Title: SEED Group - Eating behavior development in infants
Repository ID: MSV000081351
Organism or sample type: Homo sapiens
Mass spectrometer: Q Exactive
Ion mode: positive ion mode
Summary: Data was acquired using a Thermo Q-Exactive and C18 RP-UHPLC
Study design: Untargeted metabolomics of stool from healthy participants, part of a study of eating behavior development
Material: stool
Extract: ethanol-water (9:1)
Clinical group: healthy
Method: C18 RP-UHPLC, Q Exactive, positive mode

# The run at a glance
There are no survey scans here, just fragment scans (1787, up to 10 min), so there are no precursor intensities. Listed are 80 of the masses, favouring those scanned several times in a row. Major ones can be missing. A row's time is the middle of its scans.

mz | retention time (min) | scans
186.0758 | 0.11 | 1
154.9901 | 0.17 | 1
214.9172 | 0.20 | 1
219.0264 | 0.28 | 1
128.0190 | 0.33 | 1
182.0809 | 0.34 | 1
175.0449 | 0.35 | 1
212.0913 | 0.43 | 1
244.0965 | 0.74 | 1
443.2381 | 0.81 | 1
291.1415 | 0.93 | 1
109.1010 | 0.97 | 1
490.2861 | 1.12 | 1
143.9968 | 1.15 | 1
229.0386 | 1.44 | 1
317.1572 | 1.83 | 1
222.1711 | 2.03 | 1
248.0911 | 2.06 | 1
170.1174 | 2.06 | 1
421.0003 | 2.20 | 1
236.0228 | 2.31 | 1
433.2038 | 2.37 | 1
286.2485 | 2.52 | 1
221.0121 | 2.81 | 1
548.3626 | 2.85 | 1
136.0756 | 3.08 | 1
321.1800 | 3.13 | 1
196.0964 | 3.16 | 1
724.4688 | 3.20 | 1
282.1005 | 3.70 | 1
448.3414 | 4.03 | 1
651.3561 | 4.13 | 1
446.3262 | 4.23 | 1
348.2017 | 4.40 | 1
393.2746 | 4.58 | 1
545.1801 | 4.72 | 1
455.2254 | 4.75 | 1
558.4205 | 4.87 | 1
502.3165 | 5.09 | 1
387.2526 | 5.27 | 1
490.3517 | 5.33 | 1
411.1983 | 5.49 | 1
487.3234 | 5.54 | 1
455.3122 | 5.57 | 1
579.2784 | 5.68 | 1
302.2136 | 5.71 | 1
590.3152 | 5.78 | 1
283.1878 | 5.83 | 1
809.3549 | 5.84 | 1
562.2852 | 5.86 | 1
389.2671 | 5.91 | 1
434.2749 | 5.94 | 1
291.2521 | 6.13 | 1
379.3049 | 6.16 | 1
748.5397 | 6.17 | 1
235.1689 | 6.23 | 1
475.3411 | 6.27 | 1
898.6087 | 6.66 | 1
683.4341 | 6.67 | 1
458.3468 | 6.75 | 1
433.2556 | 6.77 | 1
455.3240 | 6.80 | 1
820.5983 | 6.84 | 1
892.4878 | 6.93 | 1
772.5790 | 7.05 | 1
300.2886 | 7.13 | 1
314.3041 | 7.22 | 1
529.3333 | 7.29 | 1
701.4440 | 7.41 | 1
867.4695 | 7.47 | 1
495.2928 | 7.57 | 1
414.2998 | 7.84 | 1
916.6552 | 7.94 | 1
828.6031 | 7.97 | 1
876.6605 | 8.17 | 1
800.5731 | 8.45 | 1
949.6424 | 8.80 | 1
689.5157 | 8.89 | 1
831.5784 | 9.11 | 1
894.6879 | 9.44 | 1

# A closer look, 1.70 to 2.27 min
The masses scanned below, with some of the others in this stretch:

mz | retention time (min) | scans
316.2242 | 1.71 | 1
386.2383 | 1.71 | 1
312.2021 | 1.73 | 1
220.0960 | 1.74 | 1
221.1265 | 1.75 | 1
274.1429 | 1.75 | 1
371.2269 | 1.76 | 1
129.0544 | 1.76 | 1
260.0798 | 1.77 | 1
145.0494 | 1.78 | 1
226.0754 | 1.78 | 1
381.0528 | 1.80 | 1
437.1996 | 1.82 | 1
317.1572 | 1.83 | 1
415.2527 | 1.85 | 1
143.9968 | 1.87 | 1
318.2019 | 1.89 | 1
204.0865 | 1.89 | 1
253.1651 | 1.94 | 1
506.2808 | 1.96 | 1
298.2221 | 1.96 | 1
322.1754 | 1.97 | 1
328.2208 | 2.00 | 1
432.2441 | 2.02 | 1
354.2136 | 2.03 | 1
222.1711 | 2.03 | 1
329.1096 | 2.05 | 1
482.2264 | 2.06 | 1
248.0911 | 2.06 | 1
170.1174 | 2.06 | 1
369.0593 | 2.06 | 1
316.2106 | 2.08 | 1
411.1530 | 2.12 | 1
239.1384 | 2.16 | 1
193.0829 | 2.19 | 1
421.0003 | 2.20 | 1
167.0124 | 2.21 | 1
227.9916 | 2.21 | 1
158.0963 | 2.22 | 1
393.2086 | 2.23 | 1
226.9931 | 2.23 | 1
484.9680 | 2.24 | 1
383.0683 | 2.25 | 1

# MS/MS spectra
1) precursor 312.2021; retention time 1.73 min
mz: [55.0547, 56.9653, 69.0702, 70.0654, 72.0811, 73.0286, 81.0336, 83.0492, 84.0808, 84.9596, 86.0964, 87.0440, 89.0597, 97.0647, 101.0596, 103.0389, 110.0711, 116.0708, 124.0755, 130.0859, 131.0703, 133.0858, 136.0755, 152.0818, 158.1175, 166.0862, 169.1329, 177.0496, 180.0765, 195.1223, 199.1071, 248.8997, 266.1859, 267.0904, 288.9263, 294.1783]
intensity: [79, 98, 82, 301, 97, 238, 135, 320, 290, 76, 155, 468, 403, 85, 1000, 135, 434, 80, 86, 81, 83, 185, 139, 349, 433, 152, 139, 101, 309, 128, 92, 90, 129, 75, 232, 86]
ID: Ion formula probably C13H30NO7+. This scan alone may not settle the call.
Fragment ions:
55.0547: C4H7+
69.0702: C5H9+
73.0286: C3H5O2+
81.0336: C5H5O+
83.0492: C5H7O+
87.0440: C4H7O2+
89.0597: C4H9O2+
97.0647: C6H9O+
101.0596: C5H9O2+
103.0389: C4H7O3+
131.0703: C6H11O3+
158.1175: C8H16NO2+
166.0862: C9H12NO2+
195.1223: C8H19O5+

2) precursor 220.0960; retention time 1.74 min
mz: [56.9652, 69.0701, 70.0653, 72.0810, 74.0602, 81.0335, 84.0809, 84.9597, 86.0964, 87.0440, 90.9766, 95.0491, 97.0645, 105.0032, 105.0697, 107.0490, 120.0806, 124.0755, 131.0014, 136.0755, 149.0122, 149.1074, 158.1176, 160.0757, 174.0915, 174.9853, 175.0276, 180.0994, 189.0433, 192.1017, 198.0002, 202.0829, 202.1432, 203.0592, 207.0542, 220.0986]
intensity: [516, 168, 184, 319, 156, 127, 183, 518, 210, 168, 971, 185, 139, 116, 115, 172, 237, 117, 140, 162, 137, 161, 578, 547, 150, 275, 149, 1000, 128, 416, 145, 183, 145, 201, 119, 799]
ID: Ion formula probably C12H14NO3+.

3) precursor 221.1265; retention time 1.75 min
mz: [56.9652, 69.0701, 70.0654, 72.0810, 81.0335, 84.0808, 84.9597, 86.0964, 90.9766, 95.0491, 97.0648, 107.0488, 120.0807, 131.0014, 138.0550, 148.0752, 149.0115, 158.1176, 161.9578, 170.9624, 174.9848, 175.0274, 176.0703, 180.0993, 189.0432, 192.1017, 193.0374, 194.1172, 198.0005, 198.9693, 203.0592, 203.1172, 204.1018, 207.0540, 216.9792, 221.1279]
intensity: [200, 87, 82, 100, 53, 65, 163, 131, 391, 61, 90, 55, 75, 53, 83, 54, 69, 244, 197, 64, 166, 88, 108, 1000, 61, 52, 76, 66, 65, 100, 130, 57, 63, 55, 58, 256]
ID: Ion formula probably C10H18N2NaO2+. This ion alone may not settle the call.
Fragment ions:
69.0701: C5H9+
70.0654: C4H8N+
72.0810: C4H10N+
81.0335: C5H5O+
84.0808: C5H10N+
86.0964: C5H12N+
95.0491: C6H7O+
97.0648: C6H9O+
107.0488: C7H7O+
120.0807: C8H10N+
138.0550: C7H8NO2+
148.0752: C9H10NO+
158.1176: C8H16NO2+ (loss of C2H2NNa)
180.0993: C8H15NNaO2+ (loss of C2H3N)
221.1279: C10H18N2NaO2+ (precursor)

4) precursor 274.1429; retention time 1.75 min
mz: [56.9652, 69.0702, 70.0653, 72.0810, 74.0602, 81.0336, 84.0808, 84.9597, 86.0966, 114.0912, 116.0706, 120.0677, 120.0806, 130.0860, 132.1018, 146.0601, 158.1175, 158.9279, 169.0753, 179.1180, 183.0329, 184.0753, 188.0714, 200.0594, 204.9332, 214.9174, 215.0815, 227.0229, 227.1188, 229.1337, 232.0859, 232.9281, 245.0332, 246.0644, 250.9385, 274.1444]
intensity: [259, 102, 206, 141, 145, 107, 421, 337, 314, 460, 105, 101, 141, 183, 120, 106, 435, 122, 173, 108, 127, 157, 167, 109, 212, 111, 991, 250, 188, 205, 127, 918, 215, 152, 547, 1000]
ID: Ion formula probably C16H20NO3+. This scan alone may not settle the call.

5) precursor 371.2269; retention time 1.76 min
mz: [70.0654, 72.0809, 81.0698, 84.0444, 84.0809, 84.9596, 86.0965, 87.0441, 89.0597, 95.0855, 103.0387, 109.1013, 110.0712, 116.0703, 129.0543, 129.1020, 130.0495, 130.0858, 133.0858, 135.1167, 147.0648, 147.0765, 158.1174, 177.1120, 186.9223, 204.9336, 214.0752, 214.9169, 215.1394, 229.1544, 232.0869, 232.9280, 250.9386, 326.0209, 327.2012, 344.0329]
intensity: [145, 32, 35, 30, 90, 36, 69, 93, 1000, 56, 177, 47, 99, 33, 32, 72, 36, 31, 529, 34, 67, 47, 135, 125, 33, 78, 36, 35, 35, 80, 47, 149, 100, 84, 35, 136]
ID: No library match. Formula: undetermined. Fragments with one fitting formula: 103.0387 C4H7O3+, 95.0855 C7H11+, 89.0597 C4H9O2+, 87.0441 C4H7O2+, 86.0965 C5H12N+, 84.0809 C5H10N+, 70.0654 C4H8N+. Possible markers: 89.0597 (polyethylene glycol unit).

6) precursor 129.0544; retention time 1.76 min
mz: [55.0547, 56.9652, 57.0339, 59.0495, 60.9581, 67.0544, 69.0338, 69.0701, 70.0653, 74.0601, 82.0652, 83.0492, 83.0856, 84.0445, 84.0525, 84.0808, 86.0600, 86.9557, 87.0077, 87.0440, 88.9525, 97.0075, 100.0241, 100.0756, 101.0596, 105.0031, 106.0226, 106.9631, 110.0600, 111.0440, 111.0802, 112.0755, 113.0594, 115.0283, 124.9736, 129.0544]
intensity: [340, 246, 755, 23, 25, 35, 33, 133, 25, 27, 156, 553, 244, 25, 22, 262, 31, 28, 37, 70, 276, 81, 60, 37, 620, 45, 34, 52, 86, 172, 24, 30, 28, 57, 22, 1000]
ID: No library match. Formula: undetermined. Precursor loses H2O to 111.0440, CO to 101.0596, CH2O2 to 83.0492, C2H2O3 to 55.0547. Fragments with one fitting formula: 87.0440 C4H7O2+, 83.0492 C5H7O+, 69.0701 C5H9+, 57.0339 C3H5O+, 55.0547 C4H7+.

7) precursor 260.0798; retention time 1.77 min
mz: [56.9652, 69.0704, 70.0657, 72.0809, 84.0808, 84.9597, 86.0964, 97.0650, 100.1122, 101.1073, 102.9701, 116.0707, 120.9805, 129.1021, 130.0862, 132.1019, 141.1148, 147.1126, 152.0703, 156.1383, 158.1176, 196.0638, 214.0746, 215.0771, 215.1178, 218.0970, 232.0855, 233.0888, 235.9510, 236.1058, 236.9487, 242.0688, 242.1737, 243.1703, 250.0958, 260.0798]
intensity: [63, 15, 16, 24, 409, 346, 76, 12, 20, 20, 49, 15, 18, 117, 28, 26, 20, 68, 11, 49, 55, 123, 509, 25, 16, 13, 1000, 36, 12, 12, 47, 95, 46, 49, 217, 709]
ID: Likely calcium adduct ion: CaC9H18NO5+.

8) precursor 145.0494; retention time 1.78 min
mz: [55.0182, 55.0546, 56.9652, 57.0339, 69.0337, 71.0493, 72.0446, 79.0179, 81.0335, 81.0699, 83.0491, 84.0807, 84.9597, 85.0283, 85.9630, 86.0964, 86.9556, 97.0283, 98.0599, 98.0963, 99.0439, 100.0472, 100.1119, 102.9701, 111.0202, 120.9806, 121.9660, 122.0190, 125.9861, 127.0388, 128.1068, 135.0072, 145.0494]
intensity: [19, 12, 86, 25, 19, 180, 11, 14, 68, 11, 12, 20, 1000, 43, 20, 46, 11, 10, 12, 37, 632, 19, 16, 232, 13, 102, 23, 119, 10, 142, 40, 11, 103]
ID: Ion formula probably C6H9O4+. Some main peaks are unassigned, so the spectrum may be mixed.

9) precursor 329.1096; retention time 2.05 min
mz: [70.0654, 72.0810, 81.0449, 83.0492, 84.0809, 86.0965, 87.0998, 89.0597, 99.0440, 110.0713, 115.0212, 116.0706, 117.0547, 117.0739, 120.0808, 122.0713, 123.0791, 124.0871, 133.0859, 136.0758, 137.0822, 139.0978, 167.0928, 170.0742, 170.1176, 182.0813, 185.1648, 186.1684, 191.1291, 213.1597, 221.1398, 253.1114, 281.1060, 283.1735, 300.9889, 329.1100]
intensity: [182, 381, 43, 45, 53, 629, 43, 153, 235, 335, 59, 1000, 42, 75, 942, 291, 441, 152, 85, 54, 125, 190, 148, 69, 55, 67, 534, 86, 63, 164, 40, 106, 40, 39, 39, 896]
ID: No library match. Formula: undetermined. Fragments with one fitting formula: 170.1176 C9H16NO2+, 136.0758 C8H10NO+, 120.0808 C8H10N+, 116.0706 C5H10NO2+, 99.0440 C5H7O2+, 89.0597 C4H9O2+, 86.0965 C5H12N+, 84.0809 C5H10N+, 72.0810 C4H10N+, 70.0654 C4H8N+. Possible markers: 120.0808 (phenylalanine immonium), 89.0597 (polyethylene glycol unit), 86.0965 (leucine or isoleucine immonium).

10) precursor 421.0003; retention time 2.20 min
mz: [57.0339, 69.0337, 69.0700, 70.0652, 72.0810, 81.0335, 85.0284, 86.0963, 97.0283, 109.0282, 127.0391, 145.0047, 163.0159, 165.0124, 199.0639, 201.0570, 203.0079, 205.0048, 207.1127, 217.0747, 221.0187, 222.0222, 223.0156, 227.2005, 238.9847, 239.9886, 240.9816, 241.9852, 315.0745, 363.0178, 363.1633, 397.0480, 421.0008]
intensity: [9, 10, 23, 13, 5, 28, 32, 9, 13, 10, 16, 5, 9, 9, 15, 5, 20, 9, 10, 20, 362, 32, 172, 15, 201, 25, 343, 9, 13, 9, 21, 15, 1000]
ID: Ion formula probably C12H19Cl3NaO8+. The selected precursor is its M+2 isotope peak.

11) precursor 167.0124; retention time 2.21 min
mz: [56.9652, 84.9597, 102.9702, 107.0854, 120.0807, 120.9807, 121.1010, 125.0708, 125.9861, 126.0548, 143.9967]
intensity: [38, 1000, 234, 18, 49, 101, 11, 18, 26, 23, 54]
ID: Likely calcium adduct ion: CaC5H7N2O2+.

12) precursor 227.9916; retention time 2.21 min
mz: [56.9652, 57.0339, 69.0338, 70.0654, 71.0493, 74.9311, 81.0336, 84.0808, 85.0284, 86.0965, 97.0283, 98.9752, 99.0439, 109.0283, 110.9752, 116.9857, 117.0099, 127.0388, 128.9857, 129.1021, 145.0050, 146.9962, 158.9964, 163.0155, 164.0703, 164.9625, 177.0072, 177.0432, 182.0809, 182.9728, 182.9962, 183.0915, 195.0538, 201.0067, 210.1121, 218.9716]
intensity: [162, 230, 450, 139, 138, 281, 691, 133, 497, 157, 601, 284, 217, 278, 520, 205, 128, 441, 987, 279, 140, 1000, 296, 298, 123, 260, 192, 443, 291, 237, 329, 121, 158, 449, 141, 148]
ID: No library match. Formula: undetermined.

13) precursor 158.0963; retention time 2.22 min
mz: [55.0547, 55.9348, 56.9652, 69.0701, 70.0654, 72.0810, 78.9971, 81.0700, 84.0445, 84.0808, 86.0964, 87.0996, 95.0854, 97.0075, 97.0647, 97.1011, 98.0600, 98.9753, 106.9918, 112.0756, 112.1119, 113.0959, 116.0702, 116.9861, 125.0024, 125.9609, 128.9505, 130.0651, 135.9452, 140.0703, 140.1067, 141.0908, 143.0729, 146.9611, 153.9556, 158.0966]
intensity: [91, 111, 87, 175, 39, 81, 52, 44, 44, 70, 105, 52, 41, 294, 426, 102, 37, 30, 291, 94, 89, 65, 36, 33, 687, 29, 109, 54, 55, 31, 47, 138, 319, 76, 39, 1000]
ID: Ion formula probably C11H12N+. Possibly formed in the source.

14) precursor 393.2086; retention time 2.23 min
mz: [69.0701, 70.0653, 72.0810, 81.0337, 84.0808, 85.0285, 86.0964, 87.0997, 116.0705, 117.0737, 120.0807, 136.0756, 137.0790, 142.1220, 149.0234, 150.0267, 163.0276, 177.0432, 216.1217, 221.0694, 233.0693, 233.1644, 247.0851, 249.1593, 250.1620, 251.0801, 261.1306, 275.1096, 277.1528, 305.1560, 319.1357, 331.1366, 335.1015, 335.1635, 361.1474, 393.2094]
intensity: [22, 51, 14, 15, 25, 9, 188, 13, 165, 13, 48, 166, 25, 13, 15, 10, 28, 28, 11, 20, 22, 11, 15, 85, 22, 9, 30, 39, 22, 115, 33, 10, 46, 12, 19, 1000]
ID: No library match. Formula: undetermined. Fragments with one fitting formula: 120.0807 C8H10N+, 116.0705 C5H10NO2+, 86.0964 C5H12N+, 84.0808 C5H10N+, 81.0337 C5H5O+, 72.0810 C4H10N+, 70.0653 C4H8N+, 69.0701 C5H9+. Possible markers: 120.0807 (phenylalanine immonium), 86.0964 (leucine or isoleucine immonium), 70.0653 (proline immonium).

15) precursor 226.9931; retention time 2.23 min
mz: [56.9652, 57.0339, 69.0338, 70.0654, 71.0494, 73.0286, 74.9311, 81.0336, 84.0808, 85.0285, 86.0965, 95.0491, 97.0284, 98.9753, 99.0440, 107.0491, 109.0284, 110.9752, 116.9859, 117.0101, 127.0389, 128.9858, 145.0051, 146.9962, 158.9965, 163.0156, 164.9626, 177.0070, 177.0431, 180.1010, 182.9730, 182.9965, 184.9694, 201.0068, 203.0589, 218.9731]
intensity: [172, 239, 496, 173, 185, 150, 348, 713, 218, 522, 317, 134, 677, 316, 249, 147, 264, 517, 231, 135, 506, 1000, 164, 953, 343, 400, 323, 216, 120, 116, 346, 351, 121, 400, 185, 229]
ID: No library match. Formula: undetermined.

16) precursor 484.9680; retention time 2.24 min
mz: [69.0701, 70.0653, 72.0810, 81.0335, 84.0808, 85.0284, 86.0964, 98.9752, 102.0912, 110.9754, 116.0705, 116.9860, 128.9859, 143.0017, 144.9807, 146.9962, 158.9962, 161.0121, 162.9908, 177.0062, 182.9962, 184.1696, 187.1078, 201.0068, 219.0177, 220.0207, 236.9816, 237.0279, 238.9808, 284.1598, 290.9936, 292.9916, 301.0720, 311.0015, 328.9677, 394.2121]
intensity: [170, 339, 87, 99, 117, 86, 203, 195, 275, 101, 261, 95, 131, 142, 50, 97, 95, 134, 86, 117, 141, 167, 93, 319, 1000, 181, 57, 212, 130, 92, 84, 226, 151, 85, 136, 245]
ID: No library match. Formula: undetermined. Fragments with one fitting formula: 116.0705 C5H10NO2+, 86.0964 C5H12N+, 85.0284 C4H5O2+, 84.0808 C5H10N+, 81.0335 C5H5O+, 72.0810 C4H10N+, 70.0653 C4H8N+, 69.0701 C5H9+. Possible markers: 86.0964 (leucine or isoleucine immonium), 70.0653 (proline immonium).

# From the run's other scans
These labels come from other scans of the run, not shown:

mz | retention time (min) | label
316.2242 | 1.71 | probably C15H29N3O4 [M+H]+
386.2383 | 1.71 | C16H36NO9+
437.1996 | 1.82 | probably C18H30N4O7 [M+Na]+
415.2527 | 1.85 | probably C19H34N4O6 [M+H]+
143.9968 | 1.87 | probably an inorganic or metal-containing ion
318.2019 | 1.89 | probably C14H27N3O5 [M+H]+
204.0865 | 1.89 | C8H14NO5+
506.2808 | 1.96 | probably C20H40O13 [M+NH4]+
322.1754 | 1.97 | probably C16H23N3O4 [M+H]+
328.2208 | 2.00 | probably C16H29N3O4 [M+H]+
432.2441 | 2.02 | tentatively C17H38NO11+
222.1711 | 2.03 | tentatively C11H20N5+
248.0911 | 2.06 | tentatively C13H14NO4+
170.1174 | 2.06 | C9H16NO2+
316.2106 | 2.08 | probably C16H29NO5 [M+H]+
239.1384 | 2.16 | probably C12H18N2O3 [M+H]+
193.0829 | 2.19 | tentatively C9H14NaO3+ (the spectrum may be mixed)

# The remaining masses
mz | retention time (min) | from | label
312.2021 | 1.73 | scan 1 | tentatively C13H30NO7+
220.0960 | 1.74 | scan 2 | tentatively C12H14NO3+
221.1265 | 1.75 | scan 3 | tentatively C10H18N2NaO2+
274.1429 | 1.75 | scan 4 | tentatively C16H20NO3+
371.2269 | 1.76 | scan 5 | not assigned
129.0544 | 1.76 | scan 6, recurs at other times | not assigned (perhaps background, or a peak's tail)
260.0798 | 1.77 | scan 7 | probably a calcium adduct ion
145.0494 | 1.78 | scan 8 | tentatively C6H9O4+ (the spectrum may be mixed)
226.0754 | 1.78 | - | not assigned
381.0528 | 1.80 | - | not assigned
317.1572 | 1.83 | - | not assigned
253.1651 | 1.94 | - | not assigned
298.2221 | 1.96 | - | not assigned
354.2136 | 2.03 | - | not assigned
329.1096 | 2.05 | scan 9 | not assigned
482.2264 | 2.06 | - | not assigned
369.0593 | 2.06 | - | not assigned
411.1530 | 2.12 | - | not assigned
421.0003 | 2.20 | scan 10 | perhaps an isotope peak of C12H19Cl3NaO8+
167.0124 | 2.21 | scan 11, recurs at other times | probably a calcium adduct ion (perhaps background, or a peak's tail)
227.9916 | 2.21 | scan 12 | not assigned
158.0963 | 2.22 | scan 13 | tentatively C11H12N+
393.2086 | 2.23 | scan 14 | not assigned
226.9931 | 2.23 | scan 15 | not assigned
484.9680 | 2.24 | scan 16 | not assigned
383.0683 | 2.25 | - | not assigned